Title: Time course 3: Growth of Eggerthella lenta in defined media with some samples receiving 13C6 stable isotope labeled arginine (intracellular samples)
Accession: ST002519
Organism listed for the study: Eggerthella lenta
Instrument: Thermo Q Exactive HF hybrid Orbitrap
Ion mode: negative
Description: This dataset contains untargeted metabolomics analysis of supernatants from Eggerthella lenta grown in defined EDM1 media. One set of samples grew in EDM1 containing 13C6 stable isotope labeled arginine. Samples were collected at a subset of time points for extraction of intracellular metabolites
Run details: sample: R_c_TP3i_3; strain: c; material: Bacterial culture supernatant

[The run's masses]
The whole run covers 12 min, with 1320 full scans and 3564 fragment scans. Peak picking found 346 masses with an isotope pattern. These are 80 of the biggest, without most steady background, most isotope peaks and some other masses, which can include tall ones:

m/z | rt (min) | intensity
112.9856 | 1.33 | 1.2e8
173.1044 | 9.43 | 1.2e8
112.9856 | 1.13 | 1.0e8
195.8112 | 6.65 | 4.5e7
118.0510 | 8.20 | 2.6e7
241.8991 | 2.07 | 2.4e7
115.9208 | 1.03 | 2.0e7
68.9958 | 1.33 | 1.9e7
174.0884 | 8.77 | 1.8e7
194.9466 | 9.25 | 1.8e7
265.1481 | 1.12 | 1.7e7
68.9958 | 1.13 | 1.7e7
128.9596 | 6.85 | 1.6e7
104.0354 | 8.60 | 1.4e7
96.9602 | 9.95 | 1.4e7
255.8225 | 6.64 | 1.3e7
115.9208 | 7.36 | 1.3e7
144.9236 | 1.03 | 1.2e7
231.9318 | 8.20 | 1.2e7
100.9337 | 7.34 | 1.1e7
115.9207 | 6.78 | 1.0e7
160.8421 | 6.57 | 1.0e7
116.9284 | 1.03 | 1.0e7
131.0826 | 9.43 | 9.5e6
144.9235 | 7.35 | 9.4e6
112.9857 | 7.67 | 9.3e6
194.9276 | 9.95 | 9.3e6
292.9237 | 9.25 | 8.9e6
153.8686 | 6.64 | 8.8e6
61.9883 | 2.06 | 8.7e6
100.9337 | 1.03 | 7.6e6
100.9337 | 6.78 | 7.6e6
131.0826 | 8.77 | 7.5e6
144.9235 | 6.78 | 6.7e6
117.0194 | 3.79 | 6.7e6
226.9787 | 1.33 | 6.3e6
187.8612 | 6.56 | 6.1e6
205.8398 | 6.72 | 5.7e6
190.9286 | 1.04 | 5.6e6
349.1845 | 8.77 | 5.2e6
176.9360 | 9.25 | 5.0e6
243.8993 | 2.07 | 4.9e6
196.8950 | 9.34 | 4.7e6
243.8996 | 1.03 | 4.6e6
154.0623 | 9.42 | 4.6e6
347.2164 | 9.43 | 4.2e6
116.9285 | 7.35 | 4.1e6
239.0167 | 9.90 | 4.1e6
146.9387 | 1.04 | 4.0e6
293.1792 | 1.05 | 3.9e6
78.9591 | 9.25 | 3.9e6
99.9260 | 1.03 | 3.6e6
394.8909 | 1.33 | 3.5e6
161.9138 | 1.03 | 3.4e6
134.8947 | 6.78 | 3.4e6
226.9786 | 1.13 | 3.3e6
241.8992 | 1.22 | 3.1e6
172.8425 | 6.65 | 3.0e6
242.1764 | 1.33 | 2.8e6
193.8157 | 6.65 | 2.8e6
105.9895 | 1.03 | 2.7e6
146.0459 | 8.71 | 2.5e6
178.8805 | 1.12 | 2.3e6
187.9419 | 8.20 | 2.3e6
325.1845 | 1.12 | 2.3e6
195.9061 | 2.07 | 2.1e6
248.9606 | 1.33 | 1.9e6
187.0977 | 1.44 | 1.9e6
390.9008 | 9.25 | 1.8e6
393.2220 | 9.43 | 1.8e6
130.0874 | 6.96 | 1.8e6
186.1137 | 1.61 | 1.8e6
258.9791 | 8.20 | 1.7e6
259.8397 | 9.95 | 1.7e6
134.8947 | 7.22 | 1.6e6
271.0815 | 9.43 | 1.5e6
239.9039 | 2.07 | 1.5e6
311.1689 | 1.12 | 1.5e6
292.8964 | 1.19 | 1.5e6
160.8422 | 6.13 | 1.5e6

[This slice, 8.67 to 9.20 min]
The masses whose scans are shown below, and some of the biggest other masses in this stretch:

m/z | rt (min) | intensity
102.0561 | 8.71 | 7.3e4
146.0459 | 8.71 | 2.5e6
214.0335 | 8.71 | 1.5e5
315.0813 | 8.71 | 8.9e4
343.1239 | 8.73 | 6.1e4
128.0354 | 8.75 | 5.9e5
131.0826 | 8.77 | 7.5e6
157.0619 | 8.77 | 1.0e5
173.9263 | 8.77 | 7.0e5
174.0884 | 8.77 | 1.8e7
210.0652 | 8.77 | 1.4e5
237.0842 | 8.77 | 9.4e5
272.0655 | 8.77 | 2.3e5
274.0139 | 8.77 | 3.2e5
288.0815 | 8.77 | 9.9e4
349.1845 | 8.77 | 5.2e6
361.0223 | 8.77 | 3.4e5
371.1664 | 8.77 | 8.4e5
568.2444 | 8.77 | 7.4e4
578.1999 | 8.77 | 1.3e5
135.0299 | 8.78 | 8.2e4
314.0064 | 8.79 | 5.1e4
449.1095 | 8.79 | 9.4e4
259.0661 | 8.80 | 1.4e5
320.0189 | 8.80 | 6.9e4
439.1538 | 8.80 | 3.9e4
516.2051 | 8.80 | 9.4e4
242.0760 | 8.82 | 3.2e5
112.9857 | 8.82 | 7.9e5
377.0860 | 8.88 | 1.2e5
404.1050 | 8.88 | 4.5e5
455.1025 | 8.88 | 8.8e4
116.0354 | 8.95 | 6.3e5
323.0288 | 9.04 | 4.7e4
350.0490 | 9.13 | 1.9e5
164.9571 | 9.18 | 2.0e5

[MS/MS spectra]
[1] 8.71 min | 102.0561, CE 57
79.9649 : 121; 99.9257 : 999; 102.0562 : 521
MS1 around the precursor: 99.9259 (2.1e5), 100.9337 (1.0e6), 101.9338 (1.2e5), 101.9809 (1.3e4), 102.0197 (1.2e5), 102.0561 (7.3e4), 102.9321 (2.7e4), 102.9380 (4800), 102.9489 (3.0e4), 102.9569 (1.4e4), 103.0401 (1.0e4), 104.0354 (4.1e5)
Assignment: Ion formula C4H8NO2-; adduct and structure open. This scan alone may not settle the call. The spectrum may be mixed.

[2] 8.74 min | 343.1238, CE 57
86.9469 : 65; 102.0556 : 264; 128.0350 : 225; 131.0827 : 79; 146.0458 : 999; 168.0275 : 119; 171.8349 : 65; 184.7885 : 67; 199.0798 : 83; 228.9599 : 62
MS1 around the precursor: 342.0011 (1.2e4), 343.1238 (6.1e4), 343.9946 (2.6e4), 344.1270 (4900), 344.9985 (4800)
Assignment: Not annotated.

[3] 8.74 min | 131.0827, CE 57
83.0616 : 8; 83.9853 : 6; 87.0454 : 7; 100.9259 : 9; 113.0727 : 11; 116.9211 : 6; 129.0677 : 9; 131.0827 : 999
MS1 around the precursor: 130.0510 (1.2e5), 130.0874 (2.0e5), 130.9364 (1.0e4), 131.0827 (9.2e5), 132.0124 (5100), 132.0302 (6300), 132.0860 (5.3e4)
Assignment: Ion formula C5H11N2O2-; adduct and structure open. May be an in-source fragment.

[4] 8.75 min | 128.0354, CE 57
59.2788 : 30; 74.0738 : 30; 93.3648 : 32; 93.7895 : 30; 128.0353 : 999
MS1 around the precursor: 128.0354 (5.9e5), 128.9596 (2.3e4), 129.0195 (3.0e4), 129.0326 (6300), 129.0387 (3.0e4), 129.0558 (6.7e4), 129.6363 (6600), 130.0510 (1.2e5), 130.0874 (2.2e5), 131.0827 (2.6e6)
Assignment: Ion formula C5H6NO3-; adduct and structure open. This ion alone may not settle the call.

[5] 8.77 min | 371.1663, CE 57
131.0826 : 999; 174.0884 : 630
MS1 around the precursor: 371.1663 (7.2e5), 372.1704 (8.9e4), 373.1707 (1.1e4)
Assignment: Best ion formula, uncertain: C12H24N6NaO6-. This ion alone may not settle the call. Confidence 0.87.
Peak assignments:
  174.0884: C6H12N3O3- (loss of C6H12N3NaO3)
  131.0826: C5H11N2O2-

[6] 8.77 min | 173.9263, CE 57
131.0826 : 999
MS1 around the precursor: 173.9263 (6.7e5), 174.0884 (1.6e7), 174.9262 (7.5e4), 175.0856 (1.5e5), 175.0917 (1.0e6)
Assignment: Likely metal adduct ion. This scan alone may not settle the call. Confidence 0.84. The spectrum may be mixed.

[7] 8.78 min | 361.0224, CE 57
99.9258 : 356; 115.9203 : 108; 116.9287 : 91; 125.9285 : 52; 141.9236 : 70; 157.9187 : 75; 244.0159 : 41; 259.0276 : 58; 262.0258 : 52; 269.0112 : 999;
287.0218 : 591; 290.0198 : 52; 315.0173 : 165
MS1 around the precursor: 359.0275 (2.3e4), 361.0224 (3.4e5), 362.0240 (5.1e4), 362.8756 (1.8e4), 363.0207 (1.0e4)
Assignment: Likely metal adduct ion. Confidence 0.54.

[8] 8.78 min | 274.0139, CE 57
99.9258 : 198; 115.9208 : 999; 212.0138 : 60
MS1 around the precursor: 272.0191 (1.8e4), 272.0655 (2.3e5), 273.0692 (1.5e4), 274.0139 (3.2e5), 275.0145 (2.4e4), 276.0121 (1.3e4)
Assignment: Likely inorganic or metal-containing ion. Confidence 0.80.

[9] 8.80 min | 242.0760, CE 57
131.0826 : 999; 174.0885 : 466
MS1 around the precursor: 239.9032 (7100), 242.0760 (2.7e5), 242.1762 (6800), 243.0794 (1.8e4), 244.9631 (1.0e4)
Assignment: [M-H+HCOONa]- of C6H13N3O3, probably Citrulline, NC(=O)NCCCC(N)C(=O)O. This ion alone may not settle the call. Confidence 0.82.
Peak assignments:
  174.0885: C6H12N3O3- (loss of CHNaO2)
  131.0826: C5H11N2O2- (*NCCCC(N)C(=O)O)

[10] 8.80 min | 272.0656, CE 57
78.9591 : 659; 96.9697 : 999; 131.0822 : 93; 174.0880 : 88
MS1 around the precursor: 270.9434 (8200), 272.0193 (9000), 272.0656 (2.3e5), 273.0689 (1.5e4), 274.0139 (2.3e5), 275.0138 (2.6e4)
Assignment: Tentative formulas, best first: C6H15N3O7P- 0.14.

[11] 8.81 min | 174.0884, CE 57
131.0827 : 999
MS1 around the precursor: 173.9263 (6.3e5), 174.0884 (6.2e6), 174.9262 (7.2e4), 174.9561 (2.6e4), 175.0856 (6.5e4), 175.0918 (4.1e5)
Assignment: [M-H]- of C6H13N3O3, probably Citrulline, NC(=O)NCCCC(N)C(=O)O. Confidence 0.88. Class: Carboxylic acids and derivatives.
Peak assignments:
  131.0827: C5H11N2O2- (loss of HNCO)
Possible structures for C6H13N3O3 [M-H]- (probability):
  88% Citrulline, NC(=O)NCCCC(N)C(=O)O
  12% not listed

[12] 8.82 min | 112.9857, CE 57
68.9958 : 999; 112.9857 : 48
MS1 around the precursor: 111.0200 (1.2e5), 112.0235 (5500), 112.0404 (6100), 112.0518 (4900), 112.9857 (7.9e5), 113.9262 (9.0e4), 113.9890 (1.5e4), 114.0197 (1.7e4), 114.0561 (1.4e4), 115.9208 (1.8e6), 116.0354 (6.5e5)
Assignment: [M-H]- of C2HF3O2, probably Trifluoroacetic acid, O=C(O)C(F)(F)F. This scan alone may not settle the call. Confidence 0.72.
Peak assignments:
  112.9857: C2F3O2- (precursor)
  68.9958: CF3- (loss of CO2)
Possible structures for C2HF3O2 [M-H]- (probability):
  72% Trifluoroacetic acid, O=C(O)C(F)(F)F
  28% not listed

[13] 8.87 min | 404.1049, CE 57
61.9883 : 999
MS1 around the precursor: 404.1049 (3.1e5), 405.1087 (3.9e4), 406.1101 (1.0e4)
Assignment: Best ion formula, uncertain: C12H22NO14-. Confidence 0.70.

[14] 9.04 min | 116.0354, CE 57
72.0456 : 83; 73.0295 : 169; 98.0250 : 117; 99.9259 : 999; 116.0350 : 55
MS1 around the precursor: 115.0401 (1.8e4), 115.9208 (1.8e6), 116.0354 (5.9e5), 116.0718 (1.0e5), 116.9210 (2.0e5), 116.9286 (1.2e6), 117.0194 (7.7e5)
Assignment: Ion formula C4H6NO3-; adduct and structure open. Much of the strong signal is not assigned to this ion. The spectrum may be mixed.

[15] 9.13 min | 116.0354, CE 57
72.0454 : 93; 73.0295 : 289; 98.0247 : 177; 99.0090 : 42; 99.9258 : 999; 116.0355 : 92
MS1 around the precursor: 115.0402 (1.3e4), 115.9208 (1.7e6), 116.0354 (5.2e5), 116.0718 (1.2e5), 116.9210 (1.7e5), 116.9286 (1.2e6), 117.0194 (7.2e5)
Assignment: Ion formula C4H6NO3-; adduct and structure open. Much of the strong signal is not assigned to this ion. The spectrum may be mixed.

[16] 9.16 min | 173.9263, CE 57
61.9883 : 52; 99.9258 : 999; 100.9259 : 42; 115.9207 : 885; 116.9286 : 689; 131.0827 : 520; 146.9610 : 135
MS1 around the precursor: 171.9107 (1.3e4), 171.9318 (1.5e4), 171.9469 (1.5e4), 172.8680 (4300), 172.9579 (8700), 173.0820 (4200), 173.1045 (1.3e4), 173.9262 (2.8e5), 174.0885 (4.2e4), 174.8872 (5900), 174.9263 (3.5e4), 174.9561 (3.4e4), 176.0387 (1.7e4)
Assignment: Likely metal adduct ion. Confidence 0.86.

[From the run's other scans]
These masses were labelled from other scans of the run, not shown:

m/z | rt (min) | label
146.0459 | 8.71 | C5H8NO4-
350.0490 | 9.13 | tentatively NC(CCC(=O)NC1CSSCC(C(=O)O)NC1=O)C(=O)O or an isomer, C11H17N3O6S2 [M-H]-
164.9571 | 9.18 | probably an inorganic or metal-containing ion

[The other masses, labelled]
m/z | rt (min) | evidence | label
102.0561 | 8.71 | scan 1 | probably C4H8NO2- (the spectrum may be mixed)
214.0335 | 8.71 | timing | probably [M-H+HCOONa]- of the molecule that gives 146.0459 (C5H9NO4)
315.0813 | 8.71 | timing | probably [2M+Na-2H]- of the molecule that gives 146.0459 (C5H9NO4)
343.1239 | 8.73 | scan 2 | unknown
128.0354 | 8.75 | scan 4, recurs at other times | probably C5H6NO3- (perhaps background, or a peak's tail)
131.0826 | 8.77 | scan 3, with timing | C5H11N2O2-, probably an in-source fragment of the molecule that gives 174.0884 (likely Citrulline)
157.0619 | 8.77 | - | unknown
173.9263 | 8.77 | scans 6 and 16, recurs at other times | probably a metal adduct ion (perhaps background, or a peak's tail)
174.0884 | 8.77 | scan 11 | likely Citrulline, C6H13N3O3 [M-H]-
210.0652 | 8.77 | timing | probably [M+Cl]- of the molecule that gives 174.0884 (likely Citrulline)
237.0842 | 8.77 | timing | probably [M+NO3]- of the molecule that gives 174.0884 (likely Citrulline)
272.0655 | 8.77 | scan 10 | unknown
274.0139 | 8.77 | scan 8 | probably an inorganic or metal-containing ion
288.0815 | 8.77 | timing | probably [M+CF3COO]- of the molecule that gives 174.0884 (likely Citrulline)
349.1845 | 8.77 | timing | probably [2M-H]- of the molecule that gives 174.0884 (likely Citrulline)
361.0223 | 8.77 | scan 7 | probably a metal adduct ion
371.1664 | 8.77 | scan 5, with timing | probably [2M+Na-2H]- of the molecule that gives 174.0884 (likely Citrulline)
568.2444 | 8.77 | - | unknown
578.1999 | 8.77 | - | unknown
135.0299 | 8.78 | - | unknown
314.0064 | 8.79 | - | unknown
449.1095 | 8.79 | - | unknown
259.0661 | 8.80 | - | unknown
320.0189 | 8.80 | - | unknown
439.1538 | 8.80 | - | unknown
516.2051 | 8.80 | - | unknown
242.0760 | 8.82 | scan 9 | likely Citrulline, C6H13N3O3 [M-H+HCOONa]-
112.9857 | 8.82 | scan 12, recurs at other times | likely Trifluoroacetic acid, C2HF3O2 [M-H]-, usually a lab contaminant (perhaps background, or a peak's tail)
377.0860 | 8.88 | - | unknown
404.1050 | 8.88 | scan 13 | tentatively C12H22NO14-
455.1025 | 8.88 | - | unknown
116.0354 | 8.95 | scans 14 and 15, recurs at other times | probably C4H6NO3- (the spectrum may be mixed) (perhaps background, or a peak's tail)
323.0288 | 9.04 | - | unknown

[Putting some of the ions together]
- At 8.71 min, 3 masses probably come from one molecule, C5H9NO4: 146.0459 [M-H]-, 214.0335 [M-H+HCOONa]- and 315.0813 [2M+Na-2H]-.
- At 8.77 min, 7 masses probably come from one molecule, likely Citrulline (C6H13N3O3): 174.0884 [M-H]-, 210.0652 [M+Cl]-, 237.0842 [M+NO3]-, 288.0815 [M+CF3COO]-, 349.1845 [2M-H]-, 371.1664 [2M+Na-2H]- and 131.0826 fragment.